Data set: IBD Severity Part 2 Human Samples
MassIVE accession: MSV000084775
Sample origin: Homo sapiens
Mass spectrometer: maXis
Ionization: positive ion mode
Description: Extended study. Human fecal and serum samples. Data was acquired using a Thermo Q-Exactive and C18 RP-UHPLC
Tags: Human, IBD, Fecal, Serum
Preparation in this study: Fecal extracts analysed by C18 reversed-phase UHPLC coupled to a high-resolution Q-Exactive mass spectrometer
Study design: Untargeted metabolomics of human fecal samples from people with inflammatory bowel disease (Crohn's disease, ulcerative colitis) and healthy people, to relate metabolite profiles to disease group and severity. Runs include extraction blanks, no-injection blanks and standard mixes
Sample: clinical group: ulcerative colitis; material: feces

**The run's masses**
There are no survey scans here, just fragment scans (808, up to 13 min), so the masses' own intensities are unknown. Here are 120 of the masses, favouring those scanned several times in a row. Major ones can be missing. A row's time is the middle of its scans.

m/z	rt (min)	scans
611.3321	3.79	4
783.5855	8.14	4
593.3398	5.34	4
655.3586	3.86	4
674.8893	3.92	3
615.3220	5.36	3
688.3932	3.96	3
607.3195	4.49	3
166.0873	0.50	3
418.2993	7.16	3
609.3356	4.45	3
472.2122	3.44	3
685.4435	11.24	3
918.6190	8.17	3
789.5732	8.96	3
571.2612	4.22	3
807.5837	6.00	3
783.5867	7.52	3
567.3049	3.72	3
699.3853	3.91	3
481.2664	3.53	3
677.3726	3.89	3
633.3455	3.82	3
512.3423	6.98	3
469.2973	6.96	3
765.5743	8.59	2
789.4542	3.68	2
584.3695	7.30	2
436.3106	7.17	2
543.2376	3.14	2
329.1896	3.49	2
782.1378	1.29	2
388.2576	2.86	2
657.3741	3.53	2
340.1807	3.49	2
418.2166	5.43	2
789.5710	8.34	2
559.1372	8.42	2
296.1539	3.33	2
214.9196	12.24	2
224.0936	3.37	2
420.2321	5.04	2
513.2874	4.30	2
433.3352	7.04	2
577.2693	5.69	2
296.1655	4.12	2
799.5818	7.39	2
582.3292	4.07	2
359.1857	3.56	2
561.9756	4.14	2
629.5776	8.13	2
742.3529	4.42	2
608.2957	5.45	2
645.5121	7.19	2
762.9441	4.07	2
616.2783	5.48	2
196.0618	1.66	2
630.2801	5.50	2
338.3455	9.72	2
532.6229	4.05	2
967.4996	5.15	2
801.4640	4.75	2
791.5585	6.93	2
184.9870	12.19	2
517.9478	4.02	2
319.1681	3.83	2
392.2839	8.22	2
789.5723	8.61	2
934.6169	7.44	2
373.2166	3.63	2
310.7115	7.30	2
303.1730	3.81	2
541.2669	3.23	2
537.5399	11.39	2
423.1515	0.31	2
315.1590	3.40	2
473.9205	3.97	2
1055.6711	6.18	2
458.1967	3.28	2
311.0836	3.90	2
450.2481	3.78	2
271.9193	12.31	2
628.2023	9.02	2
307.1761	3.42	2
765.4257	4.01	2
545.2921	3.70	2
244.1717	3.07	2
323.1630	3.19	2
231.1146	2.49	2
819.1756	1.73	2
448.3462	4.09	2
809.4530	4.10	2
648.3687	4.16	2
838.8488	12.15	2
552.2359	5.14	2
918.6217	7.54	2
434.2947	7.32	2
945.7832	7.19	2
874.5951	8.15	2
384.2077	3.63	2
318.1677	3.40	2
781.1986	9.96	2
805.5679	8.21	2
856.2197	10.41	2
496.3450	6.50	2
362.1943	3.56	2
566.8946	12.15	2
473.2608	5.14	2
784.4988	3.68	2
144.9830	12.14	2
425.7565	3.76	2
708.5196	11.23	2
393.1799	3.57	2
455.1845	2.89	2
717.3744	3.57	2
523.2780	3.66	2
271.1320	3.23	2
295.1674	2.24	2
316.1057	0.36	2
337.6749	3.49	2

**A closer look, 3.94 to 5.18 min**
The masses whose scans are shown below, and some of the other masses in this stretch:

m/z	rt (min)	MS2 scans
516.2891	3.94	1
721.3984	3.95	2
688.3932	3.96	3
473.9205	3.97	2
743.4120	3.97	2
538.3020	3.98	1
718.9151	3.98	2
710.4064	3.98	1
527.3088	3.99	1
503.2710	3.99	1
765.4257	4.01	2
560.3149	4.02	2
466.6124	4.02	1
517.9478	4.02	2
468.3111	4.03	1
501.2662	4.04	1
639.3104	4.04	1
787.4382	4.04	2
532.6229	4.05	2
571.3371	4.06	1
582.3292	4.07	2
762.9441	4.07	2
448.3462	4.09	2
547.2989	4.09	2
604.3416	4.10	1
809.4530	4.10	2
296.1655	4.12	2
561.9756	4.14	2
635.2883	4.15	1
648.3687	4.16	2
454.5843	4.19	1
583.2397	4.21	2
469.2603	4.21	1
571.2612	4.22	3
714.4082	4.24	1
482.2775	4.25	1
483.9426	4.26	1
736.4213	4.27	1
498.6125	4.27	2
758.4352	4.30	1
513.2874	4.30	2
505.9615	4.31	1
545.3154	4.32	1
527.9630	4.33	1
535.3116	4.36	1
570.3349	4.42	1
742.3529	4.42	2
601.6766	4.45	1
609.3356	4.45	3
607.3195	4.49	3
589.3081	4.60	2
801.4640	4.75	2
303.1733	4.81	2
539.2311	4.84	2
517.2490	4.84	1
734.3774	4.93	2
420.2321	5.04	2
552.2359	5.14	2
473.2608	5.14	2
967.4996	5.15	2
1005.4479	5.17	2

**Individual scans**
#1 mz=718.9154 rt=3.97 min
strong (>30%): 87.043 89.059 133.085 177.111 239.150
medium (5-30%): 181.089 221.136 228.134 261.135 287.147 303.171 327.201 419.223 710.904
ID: Small ions: 133.085 C6H13O3+, 89.059 C4H9O2+, 87.043 C4H7O2+. Often a marker: 133.085 (polyethylene glycol unit), 89.059 (polyethylene glycol unit); isomers are possible.

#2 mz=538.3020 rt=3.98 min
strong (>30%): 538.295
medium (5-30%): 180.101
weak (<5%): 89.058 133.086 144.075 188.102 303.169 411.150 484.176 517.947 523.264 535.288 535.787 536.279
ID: Small ions: 133.086 C6H13O3+, 89.058 C4H9O2+. Often a marker: 133.086 (polyethylene glycol unit), 89.058 (polyethylene glycol unit); isomers are possible.

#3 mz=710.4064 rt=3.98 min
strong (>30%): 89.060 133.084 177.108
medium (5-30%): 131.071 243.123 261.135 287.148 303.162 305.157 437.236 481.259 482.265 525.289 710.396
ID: Small ions: 89.060 C4H9O2+. Often a marker: 89.060 (polyethylene glycol unit); isomers are possible.

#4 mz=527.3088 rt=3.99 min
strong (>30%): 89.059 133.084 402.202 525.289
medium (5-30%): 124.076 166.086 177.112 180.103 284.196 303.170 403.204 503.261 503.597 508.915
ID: Small ions: 166.086 C9H12NO2+, 124.076 C7H10NO+, 89.059 C4H9O2+. Often a marker: 89.059 (polyethylene glycol unit); isomers are possible.

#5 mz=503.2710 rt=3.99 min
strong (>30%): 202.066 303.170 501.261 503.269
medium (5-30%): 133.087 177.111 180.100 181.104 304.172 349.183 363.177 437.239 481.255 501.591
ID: Not annotated.

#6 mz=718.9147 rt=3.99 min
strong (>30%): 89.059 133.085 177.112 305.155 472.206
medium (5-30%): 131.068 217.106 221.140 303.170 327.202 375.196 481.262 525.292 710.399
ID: Small ions: 133.085 C6H13O3+, 89.059 C4H9O2+. Often a marker: 133.085 (polyethylene glycol unit), 89.059 (polyethylene glycol unit); isomers are possible.

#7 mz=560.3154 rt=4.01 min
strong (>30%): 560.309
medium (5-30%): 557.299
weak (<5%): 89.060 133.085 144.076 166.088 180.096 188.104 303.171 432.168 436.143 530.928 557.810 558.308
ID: Small ions: 133.085 C6H13O3+, 89.060 C4H9O2+. Often a marker: 133.085 (polyethylene glycol unit), 89.060 (polyethylene glycol unit); isomers are possible.

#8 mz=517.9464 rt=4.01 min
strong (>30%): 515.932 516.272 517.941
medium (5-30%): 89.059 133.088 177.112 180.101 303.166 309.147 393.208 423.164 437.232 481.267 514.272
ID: Small ions: 89.059 C4H9O2+. Often a marker: 89.059 (polyethylene glycol unit); isomers are possible.

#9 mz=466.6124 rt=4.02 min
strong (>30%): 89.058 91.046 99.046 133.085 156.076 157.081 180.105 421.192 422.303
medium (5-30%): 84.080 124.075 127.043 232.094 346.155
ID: Small ions: 133.085 C6H13O3+, 84.080 C5H10N+. Often a marker: 133.085 (polyethylene glycol unit), 84.080 (lysine or pipecolate immonium); isomers are possible.

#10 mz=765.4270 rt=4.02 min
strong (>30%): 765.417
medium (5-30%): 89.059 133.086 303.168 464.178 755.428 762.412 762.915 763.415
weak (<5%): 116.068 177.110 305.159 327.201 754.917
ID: Small ions: 133.086 C6H13O3+, 89.059 C4H9O2+. Often a marker: 133.086 (polyethylene glycol unit), 89.059 (polyethylene glycol unit); isomers are possible.

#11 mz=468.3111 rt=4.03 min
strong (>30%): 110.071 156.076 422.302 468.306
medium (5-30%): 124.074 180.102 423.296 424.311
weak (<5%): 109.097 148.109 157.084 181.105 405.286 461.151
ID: Ion C24H42N3O6+, likely [M+H]+ of C24H41N3O6; structure open.
Peaks:
- 110.071 C5H8N3+
- 124.074 C7H10NO+
- 156.076 C6H10N3O2+
- 468.306 precursor

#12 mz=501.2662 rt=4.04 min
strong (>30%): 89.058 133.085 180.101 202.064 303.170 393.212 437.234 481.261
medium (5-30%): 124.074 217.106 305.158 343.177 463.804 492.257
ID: Small ions: 133.085 C6H13O3+. Often a marker: 133.085 (polyethylene glycol unit); isomers are possible.

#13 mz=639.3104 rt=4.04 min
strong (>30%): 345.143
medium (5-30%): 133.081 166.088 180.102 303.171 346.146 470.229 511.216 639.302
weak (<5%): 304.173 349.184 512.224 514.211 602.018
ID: Ion C33H43N4O9+, likely [M+H]+ of C33H42N4O9; structure open. A better scan would help confirm this.
Peaks:
- 180.102 C10H14NO2+
- 304.173 C14H26NO6+
- 345.143 C18H21N2O5+
- 470.229 C30H32NO4+
- 511.216 C26H31N4O7+
- 639.302 precursor

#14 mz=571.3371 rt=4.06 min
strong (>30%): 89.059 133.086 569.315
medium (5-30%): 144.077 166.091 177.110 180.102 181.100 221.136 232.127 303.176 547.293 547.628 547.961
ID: Best ion formula, uncertain: C26H51O13+.

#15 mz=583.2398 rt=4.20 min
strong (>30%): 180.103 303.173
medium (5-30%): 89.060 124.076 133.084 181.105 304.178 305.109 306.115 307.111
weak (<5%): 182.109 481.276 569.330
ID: Small ions: 124.076 C7H10NO+. Candidate ion formulas, none certain: C31H34F3N4O2S+, score 0.14.

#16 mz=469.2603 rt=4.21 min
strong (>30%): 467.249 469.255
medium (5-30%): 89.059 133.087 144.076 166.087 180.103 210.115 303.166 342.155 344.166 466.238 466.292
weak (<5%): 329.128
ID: Small ions: 89.059 C4H9O2+.

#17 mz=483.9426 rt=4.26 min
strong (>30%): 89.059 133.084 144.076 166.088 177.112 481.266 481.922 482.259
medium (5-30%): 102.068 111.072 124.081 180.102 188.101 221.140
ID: Small ions: 89.059 C4H9O2+. Often a marker: 89.059 (polyethylene glycol unit); isomers are possible.

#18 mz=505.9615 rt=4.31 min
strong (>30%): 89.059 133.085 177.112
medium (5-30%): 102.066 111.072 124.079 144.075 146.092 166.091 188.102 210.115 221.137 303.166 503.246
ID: Small ions: 144.075 C5H10N3O2+, 89.059 C4H9O2+. Often a marker: 89.059 (polyethylene glycol unit); isomers are possible.

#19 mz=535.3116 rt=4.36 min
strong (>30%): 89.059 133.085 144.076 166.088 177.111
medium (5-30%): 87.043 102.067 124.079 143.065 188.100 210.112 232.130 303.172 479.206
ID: Small ions: 89.059 C4H9O2+, 87.043 C4H7O2+. Often a marker: 89.059 (polyethylene glycol unit); isomers are possible.

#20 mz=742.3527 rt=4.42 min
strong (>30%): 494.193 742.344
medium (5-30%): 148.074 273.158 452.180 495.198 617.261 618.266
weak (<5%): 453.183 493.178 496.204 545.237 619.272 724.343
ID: No confident match or formula.

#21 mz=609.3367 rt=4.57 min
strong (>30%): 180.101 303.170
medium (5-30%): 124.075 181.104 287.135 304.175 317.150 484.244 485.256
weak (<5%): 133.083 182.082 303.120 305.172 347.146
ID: Ion C33H45N4O7+, likely [M+H]+ of C33H44N4O7; structure open. Likely class: Tetrapyrroles and derivatives.
Peaks:
- 124.075 C7H10NO+
- 180.101 C10H14NO2+
- 303.170 C17H23N2O3+
- 484.244 C31H34NO4+

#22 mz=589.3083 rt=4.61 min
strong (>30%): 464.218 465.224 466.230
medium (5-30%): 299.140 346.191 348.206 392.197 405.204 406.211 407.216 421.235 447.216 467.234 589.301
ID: Ion C33H41N4O6+, likely [M+H]+ of C33H40N4O6; structure open. Likely class: Tetrapyrroles and derivatives.
Peaks:
- 392.197 C28H26NO+
- 405.204 C26H29O4+
- 464.218 C31H30NO3+
- 465.224 C28H33O6+
- 589.301 precursor
Possible structures for C33H40N4O6 [M+H]+ (probability):
- CC=C1C(=CC2=NC(=Cc3[nH]c(CC4NC(=O)C(CC)=C4C)c(C)c3CCC(=O)O)C(CCC(=O)O)=C2C)NC(=O)C1C (in silico) 0.13
- none of these 0.87

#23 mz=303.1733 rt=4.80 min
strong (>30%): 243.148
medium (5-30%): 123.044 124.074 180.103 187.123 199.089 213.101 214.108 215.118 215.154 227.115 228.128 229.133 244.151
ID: Tentatively CCC1=C(C)C(=O)NC1=Cc1[nH]c(C)c(CCC(=O)O)c1C or a related isomer (C17H22N2O3, [M+H]+). Likely class: Tetrapyrroles and derivatives.
Peaks:
- 123.044 C7H7O2+
- 124.074 C7H10NO+
- 213.101 C13H13N2O+
- 214.108 C13H14N2O+•
- 215.154 C14H19N2+
- 229.133 C14H17N2O+
- 243.148 C15H19N2O+
Possible structures for C17H22N2O3 [M+H]+ (probability):
- CCC1=C(C)C(=O)NC1=Cc1[nH]c(C)c(CCC(=O)O)c1C 0.20
- CCC1=C(CC)C(=Cc2[nH]cc(CCC(=O)O)c2C)NC1=O 0.04
- CCC1=C(C)C(=O)NC1=Cc1cc(C)c(CCCC(=O)O)[nH]1 0.03
- none of these 0.73

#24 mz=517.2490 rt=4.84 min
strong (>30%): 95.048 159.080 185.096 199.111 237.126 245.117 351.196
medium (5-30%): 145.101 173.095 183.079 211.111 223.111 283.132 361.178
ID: Ion C28H37O9+, likely [M+H]+ of C28H36O9; structure open.
Peaks:
- 95.048 C6H7O+
- 145.101 C11H13+
- 159.080 C11H11O+
- 173.095 C12H13O+
- 183.079 C13H11O+
- 185.096 C13H13O+
- 199.111 C14H15O+
- 211.111 C15H15O+
- 237.126 C17H17O+
- 245.117 C15H17O3+
- 283.132 C18H19O3+

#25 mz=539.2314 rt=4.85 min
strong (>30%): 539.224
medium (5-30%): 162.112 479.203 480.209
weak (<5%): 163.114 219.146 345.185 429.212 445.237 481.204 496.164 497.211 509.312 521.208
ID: Appears at about the same time as scan 24, and together they fit one molecule, C28H36O9, as [M+H]+ there and [M+Na]+ here. That would make the ion C28H36NaO9+.

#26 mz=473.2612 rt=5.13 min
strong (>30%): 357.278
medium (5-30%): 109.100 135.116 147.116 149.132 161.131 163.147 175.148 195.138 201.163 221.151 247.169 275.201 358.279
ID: [M+H]+, C24H40O7S, C(CC(=O)O)C(C)C1CCC2C3C(O)CC4CC(OS(=O)(=O)O)CCC4(C)C3CCC12C, Ursodeoxycholic acid 3-sulfate [level 2].
Peaks:
- 109.100 C8H13+
- 135.116 C10H15+
- 147.116 C11H15+
- 149.132 C11H17+
- 161.131 C12H17+
- 163.147 C12H19+
- 201.163 C15H21+
- 221.151 C14H21O2+
- 275.201 C15H31O2S+
- 357.278 C21H41O2S+

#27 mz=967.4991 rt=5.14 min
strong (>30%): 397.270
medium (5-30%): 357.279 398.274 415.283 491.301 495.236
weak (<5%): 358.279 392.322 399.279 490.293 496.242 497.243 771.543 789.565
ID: Ion formula C48H80NaO14S2+; adduct and structure open. Likely class: Steroids and steroid derivatives.
Peaks:
- 357.279 C21H41O2S+
- 491.301 C25H47O7S+

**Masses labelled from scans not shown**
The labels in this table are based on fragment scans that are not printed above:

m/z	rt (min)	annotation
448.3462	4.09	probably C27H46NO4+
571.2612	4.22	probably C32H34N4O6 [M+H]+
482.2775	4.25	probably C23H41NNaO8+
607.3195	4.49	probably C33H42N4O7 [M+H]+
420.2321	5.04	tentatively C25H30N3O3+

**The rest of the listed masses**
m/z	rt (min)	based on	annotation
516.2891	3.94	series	probably an ethoxylated polymer, in a series with steps of C2H4O
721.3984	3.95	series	probably an ethoxylated polymer, in a series with steps of C2H4O
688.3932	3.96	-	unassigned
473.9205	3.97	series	probably an ethoxylated polymer, in a series with steps of C2H4O
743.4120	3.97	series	probably an ethoxylated polymer, in a series with steps of C2H4O
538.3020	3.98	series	probably an ethoxylated polymer, in a series with steps of C2H4O
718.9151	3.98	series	probably an ethoxylated polymer, in a series with steps of C2H4O
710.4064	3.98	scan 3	unassigned
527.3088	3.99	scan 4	unassigned
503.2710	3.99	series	probably an ethoxylated polymer, in a series with steps of C2H4O
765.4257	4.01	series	probably an ethoxylated polymer, in a series with steps of C2H4O
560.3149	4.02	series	probably an ethoxylated polymer, in a series with steps of C2H4O
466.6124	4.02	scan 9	unassigned
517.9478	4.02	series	probably an ethoxylated polymer, in a series with steps of C2H4O
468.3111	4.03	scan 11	probably C24H41N3O6 [M+H]+
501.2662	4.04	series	probably an ethoxylated polymer, in a series with steps of C2H4O
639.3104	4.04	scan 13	probably C33H42N4O9 [M+H]+
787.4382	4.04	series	probably an ethoxylated polymer, in a series with steps of C2H4O
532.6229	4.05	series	probably an ethoxylated polymer, in a series with steps of C2H4O
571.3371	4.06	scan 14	tentatively C26H51O13+
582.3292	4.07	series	probably an ethoxylated polymer, in a series with steps of C2H4O
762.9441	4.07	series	probably an ethoxylated polymer, in a series with steps of C2H4O
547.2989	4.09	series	probably an ethoxylated polymer, in a series with steps of C2H4O
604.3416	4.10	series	probably an ethoxylated polymer, in a series with steps of C2H4O
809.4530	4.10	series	probably an ethoxylated polymer, in a series with steps of C2H4O
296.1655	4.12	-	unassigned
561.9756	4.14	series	probably an ethoxylated polymer, in a series with steps of C2H4O
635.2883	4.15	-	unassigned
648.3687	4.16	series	probably an ethoxylated polymer, in a series with steps of C2H4O
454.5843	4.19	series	probably an ethoxylated polymer, in a series with steps of C2H4O
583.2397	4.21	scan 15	unassigned
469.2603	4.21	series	probably an ethoxylated polymer, in a series with steps of C2H4O
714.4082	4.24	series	probably an ethoxylated polymer, in a series with steps of C2H4O
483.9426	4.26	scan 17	unassigned
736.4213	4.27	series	probably an ethoxylated polymer, in a series with steps of C2H4O
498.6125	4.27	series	probably an ethoxylated polymer, in a series with steps of C2H4O
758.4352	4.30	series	probably an ethoxylated polymer, in a series with steps of C2H4O
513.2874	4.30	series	probably an ethoxylated polymer, in a series with steps of C2H4O
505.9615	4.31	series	probably an ethoxylated polymer, in a series with steps of C2H4O
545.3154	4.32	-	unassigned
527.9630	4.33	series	probably an ethoxylated polymer, in a series with steps of C2H4O
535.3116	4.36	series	probably an ethoxylated polymer, in a series with steps of C2H4O
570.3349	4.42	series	probably an ethoxylated polymer, in a series with steps of C2H4O
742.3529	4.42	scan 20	unassigned
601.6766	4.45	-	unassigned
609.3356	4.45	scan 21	probably C33H44N4O7 [M+H]+
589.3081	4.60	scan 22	probably C33H40N4O6 [M+H]+
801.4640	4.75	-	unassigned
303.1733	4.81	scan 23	tentatively CCC1=C(C)C(=O)NC1=Cc1[nH]c(C)c(CCC(=O)O)c1C or an isomer, C17H22N2O3 [M+H]+
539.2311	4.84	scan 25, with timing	probably [M+Na]+ of the molecule that gives 517.2490 (C28H36O9)
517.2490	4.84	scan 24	probably C28H36O9 [M+H]+
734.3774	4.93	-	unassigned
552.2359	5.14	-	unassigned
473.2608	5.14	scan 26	putatively Ursodeoxycholic acid 3-sulfate, C24H40O7S [M+H]+
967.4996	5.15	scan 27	C48H80NaO14S2+
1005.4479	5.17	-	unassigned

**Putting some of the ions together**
- At 4.84 min, 2 masses probably come from one molecule, C28H36O9: 517.2490 [M+H]+ and 539.2311 [M+Na]+.